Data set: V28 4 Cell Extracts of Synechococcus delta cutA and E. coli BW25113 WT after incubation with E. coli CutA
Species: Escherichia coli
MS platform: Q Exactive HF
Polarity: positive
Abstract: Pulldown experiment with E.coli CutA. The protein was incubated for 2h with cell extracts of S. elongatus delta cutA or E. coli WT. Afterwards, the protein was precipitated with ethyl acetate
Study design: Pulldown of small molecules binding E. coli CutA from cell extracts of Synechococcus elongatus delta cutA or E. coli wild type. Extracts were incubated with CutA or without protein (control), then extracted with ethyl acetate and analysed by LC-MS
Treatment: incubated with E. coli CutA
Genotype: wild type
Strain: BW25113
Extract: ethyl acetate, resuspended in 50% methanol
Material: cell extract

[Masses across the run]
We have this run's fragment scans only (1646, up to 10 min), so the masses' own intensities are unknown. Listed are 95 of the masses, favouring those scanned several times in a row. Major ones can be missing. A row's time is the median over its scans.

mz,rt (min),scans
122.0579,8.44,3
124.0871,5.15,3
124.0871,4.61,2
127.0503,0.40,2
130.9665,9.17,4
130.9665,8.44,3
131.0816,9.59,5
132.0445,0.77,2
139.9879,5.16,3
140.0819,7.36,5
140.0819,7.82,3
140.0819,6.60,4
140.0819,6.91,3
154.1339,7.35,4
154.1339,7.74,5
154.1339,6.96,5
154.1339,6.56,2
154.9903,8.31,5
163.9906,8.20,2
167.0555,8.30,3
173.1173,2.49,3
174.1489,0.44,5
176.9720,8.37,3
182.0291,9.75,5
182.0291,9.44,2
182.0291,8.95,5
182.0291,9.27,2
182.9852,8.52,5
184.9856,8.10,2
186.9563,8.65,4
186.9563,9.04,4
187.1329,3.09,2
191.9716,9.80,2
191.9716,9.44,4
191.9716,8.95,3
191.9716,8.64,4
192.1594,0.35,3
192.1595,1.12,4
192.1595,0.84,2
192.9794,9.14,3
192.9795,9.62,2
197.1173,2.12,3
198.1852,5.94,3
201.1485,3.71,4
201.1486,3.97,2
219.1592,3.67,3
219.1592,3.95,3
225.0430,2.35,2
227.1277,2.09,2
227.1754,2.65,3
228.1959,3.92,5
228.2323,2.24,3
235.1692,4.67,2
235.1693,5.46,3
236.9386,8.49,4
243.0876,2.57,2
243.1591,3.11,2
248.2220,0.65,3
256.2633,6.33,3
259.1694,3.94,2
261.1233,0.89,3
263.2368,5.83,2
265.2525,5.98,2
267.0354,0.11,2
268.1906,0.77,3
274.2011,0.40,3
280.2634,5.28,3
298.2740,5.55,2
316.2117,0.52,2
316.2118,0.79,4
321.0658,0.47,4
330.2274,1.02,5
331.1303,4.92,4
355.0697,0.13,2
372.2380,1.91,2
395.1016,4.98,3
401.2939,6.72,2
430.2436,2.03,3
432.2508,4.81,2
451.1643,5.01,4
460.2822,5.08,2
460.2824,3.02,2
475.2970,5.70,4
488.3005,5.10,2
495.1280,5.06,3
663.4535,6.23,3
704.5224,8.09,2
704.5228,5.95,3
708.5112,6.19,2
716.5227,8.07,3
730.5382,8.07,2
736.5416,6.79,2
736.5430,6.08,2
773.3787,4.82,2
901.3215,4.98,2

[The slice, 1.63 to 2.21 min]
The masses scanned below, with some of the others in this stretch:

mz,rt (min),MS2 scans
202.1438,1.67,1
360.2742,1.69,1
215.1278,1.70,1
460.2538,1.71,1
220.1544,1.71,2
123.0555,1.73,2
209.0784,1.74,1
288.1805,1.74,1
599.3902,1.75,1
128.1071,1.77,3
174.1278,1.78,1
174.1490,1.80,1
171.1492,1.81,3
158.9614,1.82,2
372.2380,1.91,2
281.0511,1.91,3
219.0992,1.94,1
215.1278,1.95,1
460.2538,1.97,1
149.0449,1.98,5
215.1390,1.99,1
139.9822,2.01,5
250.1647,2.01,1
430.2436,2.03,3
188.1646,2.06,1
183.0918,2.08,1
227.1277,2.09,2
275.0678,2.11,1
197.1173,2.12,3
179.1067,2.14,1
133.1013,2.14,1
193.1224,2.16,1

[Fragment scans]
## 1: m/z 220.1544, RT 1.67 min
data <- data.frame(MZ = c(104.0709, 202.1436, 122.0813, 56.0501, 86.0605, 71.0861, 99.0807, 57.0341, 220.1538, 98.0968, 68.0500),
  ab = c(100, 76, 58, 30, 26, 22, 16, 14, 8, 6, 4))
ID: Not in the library, but it fragments like hexanoylhomoserine (CCCCCC(=O)NC(CCO)C(=O)O) offset by +2.0157 = +H2. Likely C10H21NO4, observed as [M+H]+. The scaffold is a hypothesis.
Annotated peaks: 56.0501 C3H6N+; 71.0861 C5H11+; 99.0807 C6H11O+; 104.0709 C4H10NO2+; 122.0813 C4H12NO3+ (loss of C6H10O); 202.1436 C10H20NO3+ (loss of H2O); 220.1538 precursor

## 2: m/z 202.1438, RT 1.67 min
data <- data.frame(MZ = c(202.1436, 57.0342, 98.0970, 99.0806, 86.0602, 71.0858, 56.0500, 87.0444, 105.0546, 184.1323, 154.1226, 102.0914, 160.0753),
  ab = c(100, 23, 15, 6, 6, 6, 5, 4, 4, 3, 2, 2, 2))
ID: Comes out with scan 1, and together they fit one molecule, C10H21NO4, as [M+H]+ there and [M+H-H2O]+ here. From this scan alone: Tentatively [4-(hydroxymethyl)-2-pentyl-5H-1,3-oxazol-4-yl]methanol, CCCCCC1=NC(CO)(CO)CO1 (C10H19NO3, [M+H]+). (p = 0.65).
Annotated peaks: 56.0500 C3H6N+; 57.0342 C3H5O+; 71.0858 C5H11+; 86.0602 C4H8NO+; 87.0444 C4H7O2+; 98.0970 C6H12N+; 99.0806 C6H11O+; 102.0914 C5H12NO+; 105.0546 C4H9O3+ (loss of C6H11N); 154.1226 C9H16NO+ (loss of CH4O2); 202.1436 precursor
Candidates for C10H19NO3 [M+H]+, with the chance of each: [4-(hydroxymethyl)-2-pentyl-5H-1,3-oxazol-4-yl]methanol, CCCCCC1=NC(CO)(CO)CO1 (0.65); something else (0.35)

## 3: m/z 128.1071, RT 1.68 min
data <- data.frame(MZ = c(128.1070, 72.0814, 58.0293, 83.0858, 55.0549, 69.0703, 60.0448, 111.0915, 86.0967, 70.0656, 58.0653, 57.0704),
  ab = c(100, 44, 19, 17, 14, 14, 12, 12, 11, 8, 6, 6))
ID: Ion formula C7H14NO+; adduct and structure open. (p = 0.97).
Annotated peaks: 55.0549 C4H7+ (loss of C3H7NO); 57.0704 C4H9+ (loss of C3H5NO); 58.0293 C2H4NO+ (loss of C5H10); 58.0653 C3H8N+ (loss of C4H6O); 60.0448 C2H6NO+ (loss of C5H8); 69.0703 C5H9+ (loss of C2H5NO); 70.0656 C4H8N+ (loss of C3H6O); 72.0814 C4H10N+ (loss of C3H4O); 83.0858 C6H11+ (loss of CH3NO); 86.0967 C5H12N+ (loss of C2H2O); 128.1070 precursor

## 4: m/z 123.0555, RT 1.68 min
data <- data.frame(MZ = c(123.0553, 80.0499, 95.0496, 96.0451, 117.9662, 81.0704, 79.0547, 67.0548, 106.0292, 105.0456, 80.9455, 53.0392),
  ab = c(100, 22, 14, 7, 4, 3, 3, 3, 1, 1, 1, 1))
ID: [M+H]+ of C6H6N2O, probably Nicotinamide, NC(=O)c1cccnc1. (p = 0.82). Likely class: Pyridines and derivatives.
Annotated peaks: 53.0392 C4H5+ (loss of C2H2N2O); 67.0548 C5H7+ (loss of CN2O); 80.0499 C5H6N+ (loss of HNCO); 96.0451 C5H6NO+ (loss of HCN); 105.0456 C6H5N2+ (loss of H2O); 106.0292 C6H4NO+ (loss of NH3); 123.0553 precursor
Candidates for C6H6N2O [M+H]+, with the chance of each: Nicotinamide, NC(=O)c1cccnc1 (0.82); something else (0.18)

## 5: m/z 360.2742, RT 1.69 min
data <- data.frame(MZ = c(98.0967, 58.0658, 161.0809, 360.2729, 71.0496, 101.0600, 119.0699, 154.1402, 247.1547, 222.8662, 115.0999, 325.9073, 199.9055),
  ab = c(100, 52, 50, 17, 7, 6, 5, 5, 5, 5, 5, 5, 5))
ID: Best ion formula, uncertain: C19H38NO5+. (p = 0.51).
Annotated peaks: 58.0658 C3H8N+; 71.0496 C4H7O+; 98.0967 C6H12N+; 101.0600 C5H9O2+; 119.0699 C5H11O3+; 161.0809 C7H13O4+; 247.1547 C12H23O5+; 360.2729 precursor

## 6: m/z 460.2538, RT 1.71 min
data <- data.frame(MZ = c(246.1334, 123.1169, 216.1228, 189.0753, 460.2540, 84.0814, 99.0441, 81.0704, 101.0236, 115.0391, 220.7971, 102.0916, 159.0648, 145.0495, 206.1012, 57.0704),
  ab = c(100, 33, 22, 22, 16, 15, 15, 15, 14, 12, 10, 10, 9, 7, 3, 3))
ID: Best ion formula, uncertain: C22H38NO9+. (p = 0.87).
Annotated peaks: 81.0704 C6H9+; 84.0814 C5H10N+; 99.0441 C5H7O2+; 101.0236 C4H5O3+; 102.0916 C5H12NO+; 115.0391 C5H7O3+; 123.1169 C9H15+; 145.0495 C6H9O4+; 159.0648 C7H11O4+; 189.0753 C8H13O5+; 216.1228 C10H18NO4+; 246.1334 C11H20NO5+; 460.2540 precursor

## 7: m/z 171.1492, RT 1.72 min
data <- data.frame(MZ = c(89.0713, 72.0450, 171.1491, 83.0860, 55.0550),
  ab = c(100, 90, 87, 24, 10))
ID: Likely formula C9H18N2O ([M+H]+, ion C9H19N2O+). (p = 0.91).
Annotated peaks: 55.0550 C4H7+; 72.0450 C3H6NO+ (loss of C6H13N); 83.0860 C6H11+ (loss of C3H8N2O); 89.0713 C3H9N2O+ (loss of C6H10); 171.1491 precursor
Candidates for C9H18N2O [M+H]+, with the chance of each: 3-Cyclohexyl-1,1-dimethylurea, CN(C)C(=O)NC1CCCCC1 (0.28); something else (0.72)

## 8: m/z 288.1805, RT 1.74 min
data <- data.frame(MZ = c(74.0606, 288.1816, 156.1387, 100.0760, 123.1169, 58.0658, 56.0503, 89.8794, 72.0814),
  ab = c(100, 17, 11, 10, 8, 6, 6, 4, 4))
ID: Likely formula C14H25NO5 ([M+H]+, ion C14H26NO5+). (p = 0.99).
Annotated peaks: 56.0503 C3H6N+; 58.0658 C3H8N+; 74.0606 C3H8NO+; 100.0760 C5H10NO+; 123.1169 C9H15+; 156.1387 C9H18NO+; 288.1816 precursor
Candidates for C14H25NO5 [M+H]+, with the chance of each: COC(=O)CCC(=O)OC1CC(C)(C)N(O)C(C)(C)C1 (0.16); CC1(C)CC(OC(=O)CCCC(=O)O)CC(C)(C)N1O (in silico) (0.11); CC(CC(=O)O)C(=O)OC1CC(C)(C)N(O)C(C)(C)C1 (0.04); something else (0.69)

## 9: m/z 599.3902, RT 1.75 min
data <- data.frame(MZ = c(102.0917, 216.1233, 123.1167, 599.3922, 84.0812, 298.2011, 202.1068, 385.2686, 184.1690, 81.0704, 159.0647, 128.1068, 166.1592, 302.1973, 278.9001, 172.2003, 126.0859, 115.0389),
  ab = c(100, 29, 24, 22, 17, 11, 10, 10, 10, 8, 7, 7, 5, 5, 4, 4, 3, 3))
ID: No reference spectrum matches. No confident formula. By mass alone: 123.1167 C9H15+, 102.0917 C5H12NO+, 84.0812 C5H10N+, 81.0704 C6H9+.

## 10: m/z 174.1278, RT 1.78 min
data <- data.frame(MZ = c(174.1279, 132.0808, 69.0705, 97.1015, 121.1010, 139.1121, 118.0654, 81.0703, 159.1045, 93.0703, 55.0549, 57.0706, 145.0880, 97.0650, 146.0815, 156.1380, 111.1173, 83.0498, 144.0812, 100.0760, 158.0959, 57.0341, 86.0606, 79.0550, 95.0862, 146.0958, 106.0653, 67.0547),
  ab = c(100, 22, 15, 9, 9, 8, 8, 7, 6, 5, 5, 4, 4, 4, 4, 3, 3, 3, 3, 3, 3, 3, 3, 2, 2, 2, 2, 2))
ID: Likely formula C12H15N ([M+H]+, ion C12H16N+). (p = 0.93).
Annotated peaks: 55.0549 C4H7+; 57.0706 C4H9+; 67.0547 C5H7+; 69.0705 C5H9+; 79.0550 C6H7+ (loss of C6H9N); 81.0703 C6H9+ (loss of C6H7N); 93.0703 C7H9+ (loss of C5H7N); 95.0862 C7H11+ (loss of C5H5N); 97.1015 C7H13+ (loss of C5H3N); 106.0653 C7H8N+ (loss of C5H8); 118.0654 C8H8N+ (loss of C4H8); 121.1010 C9H13+ (loss of C3H3N); 132.0808 C9H10N+ (loss of C3H6); 144.0812 C10H10N+ (loss of C2H6); 158.0959 C11H12N+ (loss of CH4); 159.1045 C11H13N+•; 174.1279 precursor
Candidates for C12H15N [M+H]+, with the chance of each: 2,2,4-Trimethyl-1,2-dihydroquinoline, CC1=CC(C)(C)Nc2ccccc21 (0.22); something else (0.78)

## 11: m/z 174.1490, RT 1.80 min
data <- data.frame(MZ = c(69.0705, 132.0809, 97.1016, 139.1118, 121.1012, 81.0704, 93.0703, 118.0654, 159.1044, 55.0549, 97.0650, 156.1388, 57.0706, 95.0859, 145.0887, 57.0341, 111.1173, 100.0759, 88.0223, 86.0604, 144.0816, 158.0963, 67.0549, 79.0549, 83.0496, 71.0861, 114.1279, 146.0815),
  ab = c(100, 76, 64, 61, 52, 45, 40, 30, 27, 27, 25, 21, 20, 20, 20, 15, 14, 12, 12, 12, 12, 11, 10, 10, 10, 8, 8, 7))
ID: Ion formula C9H20NO2+; adduct and structure open. (p = 1.00).
Annotated peaks: 55.0549 C4H7+; 57.0341 C3H5O+; 57.0706 C4H9+; 67.0549 C5H7+; 69.0705 C5H9+; 71.0861 C5H11+; 79.0549 C6H7+; 81.0704 C6H9+; 83.0496 C5H7O+; 93.0703 C7H9+; 95.0859 C7H11+; 97.0650 C6H9O+; 97.1016 C7H13+ (loss of C2H7NO2); 111.1173 C8H15+ (loss of CH5NO2); 121.1012 C9H13+ (loss of 2 H2O + NH3); 139.1118 C9H15O+ (loss of H2O + NH3); 156.1388 C9H18NO+ (loss of H2O)

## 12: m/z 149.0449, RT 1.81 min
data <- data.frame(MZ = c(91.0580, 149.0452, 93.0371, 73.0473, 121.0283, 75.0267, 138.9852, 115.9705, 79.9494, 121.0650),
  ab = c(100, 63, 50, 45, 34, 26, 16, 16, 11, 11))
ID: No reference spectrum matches. No confident formula.

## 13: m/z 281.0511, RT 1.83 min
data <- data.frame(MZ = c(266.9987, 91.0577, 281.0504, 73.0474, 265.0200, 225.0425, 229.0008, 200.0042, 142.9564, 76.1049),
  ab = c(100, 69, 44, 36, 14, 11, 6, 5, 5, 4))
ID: Likely siloxane background ion. (p = 0.95)

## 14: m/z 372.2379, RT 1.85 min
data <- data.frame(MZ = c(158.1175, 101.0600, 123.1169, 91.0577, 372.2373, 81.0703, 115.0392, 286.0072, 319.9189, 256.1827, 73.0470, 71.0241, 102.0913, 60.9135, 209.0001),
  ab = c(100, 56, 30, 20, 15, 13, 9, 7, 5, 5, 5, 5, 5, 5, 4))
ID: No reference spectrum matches. Candidate ion formulas, none certain: C19H34NO6+ 0.81. Assuming C19H34NO6+: fragments: 158.1175 C8H16NO2+, 123.1169 C9H15+, 115.0392 C5H7O3+, 102.0913 C5H12NO+, 101.0600 C5H9O2+, 81.0703 C6H9+.

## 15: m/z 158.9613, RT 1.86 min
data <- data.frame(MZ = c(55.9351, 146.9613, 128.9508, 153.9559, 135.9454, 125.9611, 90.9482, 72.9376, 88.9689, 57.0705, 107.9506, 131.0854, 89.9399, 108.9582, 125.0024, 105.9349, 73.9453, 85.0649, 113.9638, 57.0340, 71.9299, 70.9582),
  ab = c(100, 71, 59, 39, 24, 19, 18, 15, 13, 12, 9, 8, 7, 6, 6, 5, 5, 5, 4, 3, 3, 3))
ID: Likely salt cluster ion. (p = 0.80)

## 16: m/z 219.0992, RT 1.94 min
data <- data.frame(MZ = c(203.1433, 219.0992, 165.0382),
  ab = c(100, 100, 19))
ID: Ion formula C11H16NaO3+; adduct and structure open. This ion alone may not settle the call.

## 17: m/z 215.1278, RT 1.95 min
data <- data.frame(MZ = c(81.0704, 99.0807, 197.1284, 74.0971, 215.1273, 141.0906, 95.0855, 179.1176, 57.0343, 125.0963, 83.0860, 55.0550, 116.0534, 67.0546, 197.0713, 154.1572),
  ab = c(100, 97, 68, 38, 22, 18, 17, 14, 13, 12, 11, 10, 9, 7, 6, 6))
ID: Ion formula C11H19O4+; adduct and structure open. A better scan would help confirm this. (p = 0.95).
Annotated peaks: 55.0550 C4H7+; 57.0343 C3H5O+; 67.0546 C5H7+; 81.0704 C6H9+; 83.0860 C6H11+; 95.0855 C7H11+; 99.0807 C6H11O+; 125.0963 C8H13O+ (loss of C3H6O3); 141.0906 C8H13O2+ (loss of C3H6O2); 215.1273 precursor

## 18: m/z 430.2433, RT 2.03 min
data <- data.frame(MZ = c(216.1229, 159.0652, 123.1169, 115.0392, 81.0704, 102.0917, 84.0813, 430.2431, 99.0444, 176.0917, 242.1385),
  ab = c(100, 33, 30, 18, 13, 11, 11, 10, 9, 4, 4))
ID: [M+H]+ of C21H35NO8, probably COC(=O)CCC(=O)OCCN1C(C)(C)CC(OC(=O)CCC(=O)OC)CC1(C)C. (p = 0.78).
Annotated peaks: 81.0704 C6H9+; 84.0813 C5H10N+ tetrahydropyridinium (piperidine type); 99.0444 C5H7O2+; 102.0917 C5H12NO+; 115.0392 C5H7O3+ from *C(=O)CCC(=O)OC; 123.1169 C9H15+; 159.0652 C7H11O4+ from *CCOC(=O)CCC(=O)OC; 176.0917 C7H14NO4+; 216.1229 C10H18NO4+; 242.1385 C12H20NO4+; 430.2431 precursor
Candidates for C21H35NO8 [M+H]+, with the chance of each: COC(=O)CCC(=O)OCCN1C(C)(C)CC(OC(=O)CCC(=O)OC)CC1(C)C (0.78); something else (0.22)

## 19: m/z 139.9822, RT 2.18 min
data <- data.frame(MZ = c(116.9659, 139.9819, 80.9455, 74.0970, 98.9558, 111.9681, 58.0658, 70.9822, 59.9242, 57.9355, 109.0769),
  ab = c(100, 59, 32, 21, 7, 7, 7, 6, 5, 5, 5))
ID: Likely inorganic or metal-containing ion. (p = 0.80)

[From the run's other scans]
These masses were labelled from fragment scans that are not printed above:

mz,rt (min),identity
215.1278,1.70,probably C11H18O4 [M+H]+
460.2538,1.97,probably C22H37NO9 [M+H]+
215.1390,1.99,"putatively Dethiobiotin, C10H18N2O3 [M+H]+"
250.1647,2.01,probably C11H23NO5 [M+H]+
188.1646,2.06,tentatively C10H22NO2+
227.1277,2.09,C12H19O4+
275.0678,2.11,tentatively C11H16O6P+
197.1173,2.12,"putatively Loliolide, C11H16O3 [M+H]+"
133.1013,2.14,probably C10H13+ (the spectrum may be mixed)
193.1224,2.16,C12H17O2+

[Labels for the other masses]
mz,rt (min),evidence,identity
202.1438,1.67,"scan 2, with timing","tentatively [4-(hydroxymethyl)-2-pentyl-5H-1,3-oxazol-4-yl]methanol, C10H19NO3 [M+H]+, though it may just be [M+H-H2O]+ of the molecule that gives 220.1544 (C10H21NO4)"
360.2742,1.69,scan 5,tentatively C19H38NO5+
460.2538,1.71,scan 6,tentatively C22H38NO9+
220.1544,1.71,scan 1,probably C10H21NO4 [M+H]+
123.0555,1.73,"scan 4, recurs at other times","likely Nicotinamide, C6H6N2O [M+H]+ (perhaps background, or a peak's tail)"
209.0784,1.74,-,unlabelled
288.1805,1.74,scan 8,probably C14H25NO5 [M+H]+
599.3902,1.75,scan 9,unlabelled
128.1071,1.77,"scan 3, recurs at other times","C7H14NO+ (perhaps background, or a peak's tail)"
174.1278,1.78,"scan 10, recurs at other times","probably C12H15N [M+H]+ (perhaps background, or a peak's tail)"
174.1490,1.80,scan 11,C9H20NO2+
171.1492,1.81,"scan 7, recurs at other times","probably C9H18N2O [M+H]+ (perhaps background, or a peak's tail)"
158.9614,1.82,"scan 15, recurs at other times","probably a salt cluster ion (perhaps background, or a peak's tail)"
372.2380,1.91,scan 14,unlabelled
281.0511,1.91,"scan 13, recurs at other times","probably a siloxane background ion (perhaps background, or a peak's tail)"
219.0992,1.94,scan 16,probably C11H16NaO3+
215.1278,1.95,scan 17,probably C11H19O4+
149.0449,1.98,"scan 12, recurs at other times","unlabelled (perhaps background, or a peak's tail)"
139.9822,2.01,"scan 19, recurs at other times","probably an inorganic or metal-containing ion (perhaps background, or a peak's tail)"
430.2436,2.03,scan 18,"likely COC(=O)CCC(=O)OCCN1C(C)(C)CC(OC(=O)CCC(=O)OC)CC1(C)C, C21H35NO8 [M+H]+, usually a lab contaminant"
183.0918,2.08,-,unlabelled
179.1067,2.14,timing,probably [M+H-H2O]+ of the molecule that gives 197.1173 (putatively Loliolide)

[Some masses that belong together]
- At 2.12 min, 2 masses probably come from one molecule, putatively Loliolide (C11H16O3): 197.1173 [M+H]+ and 179.1067 [M+H-H2O]+.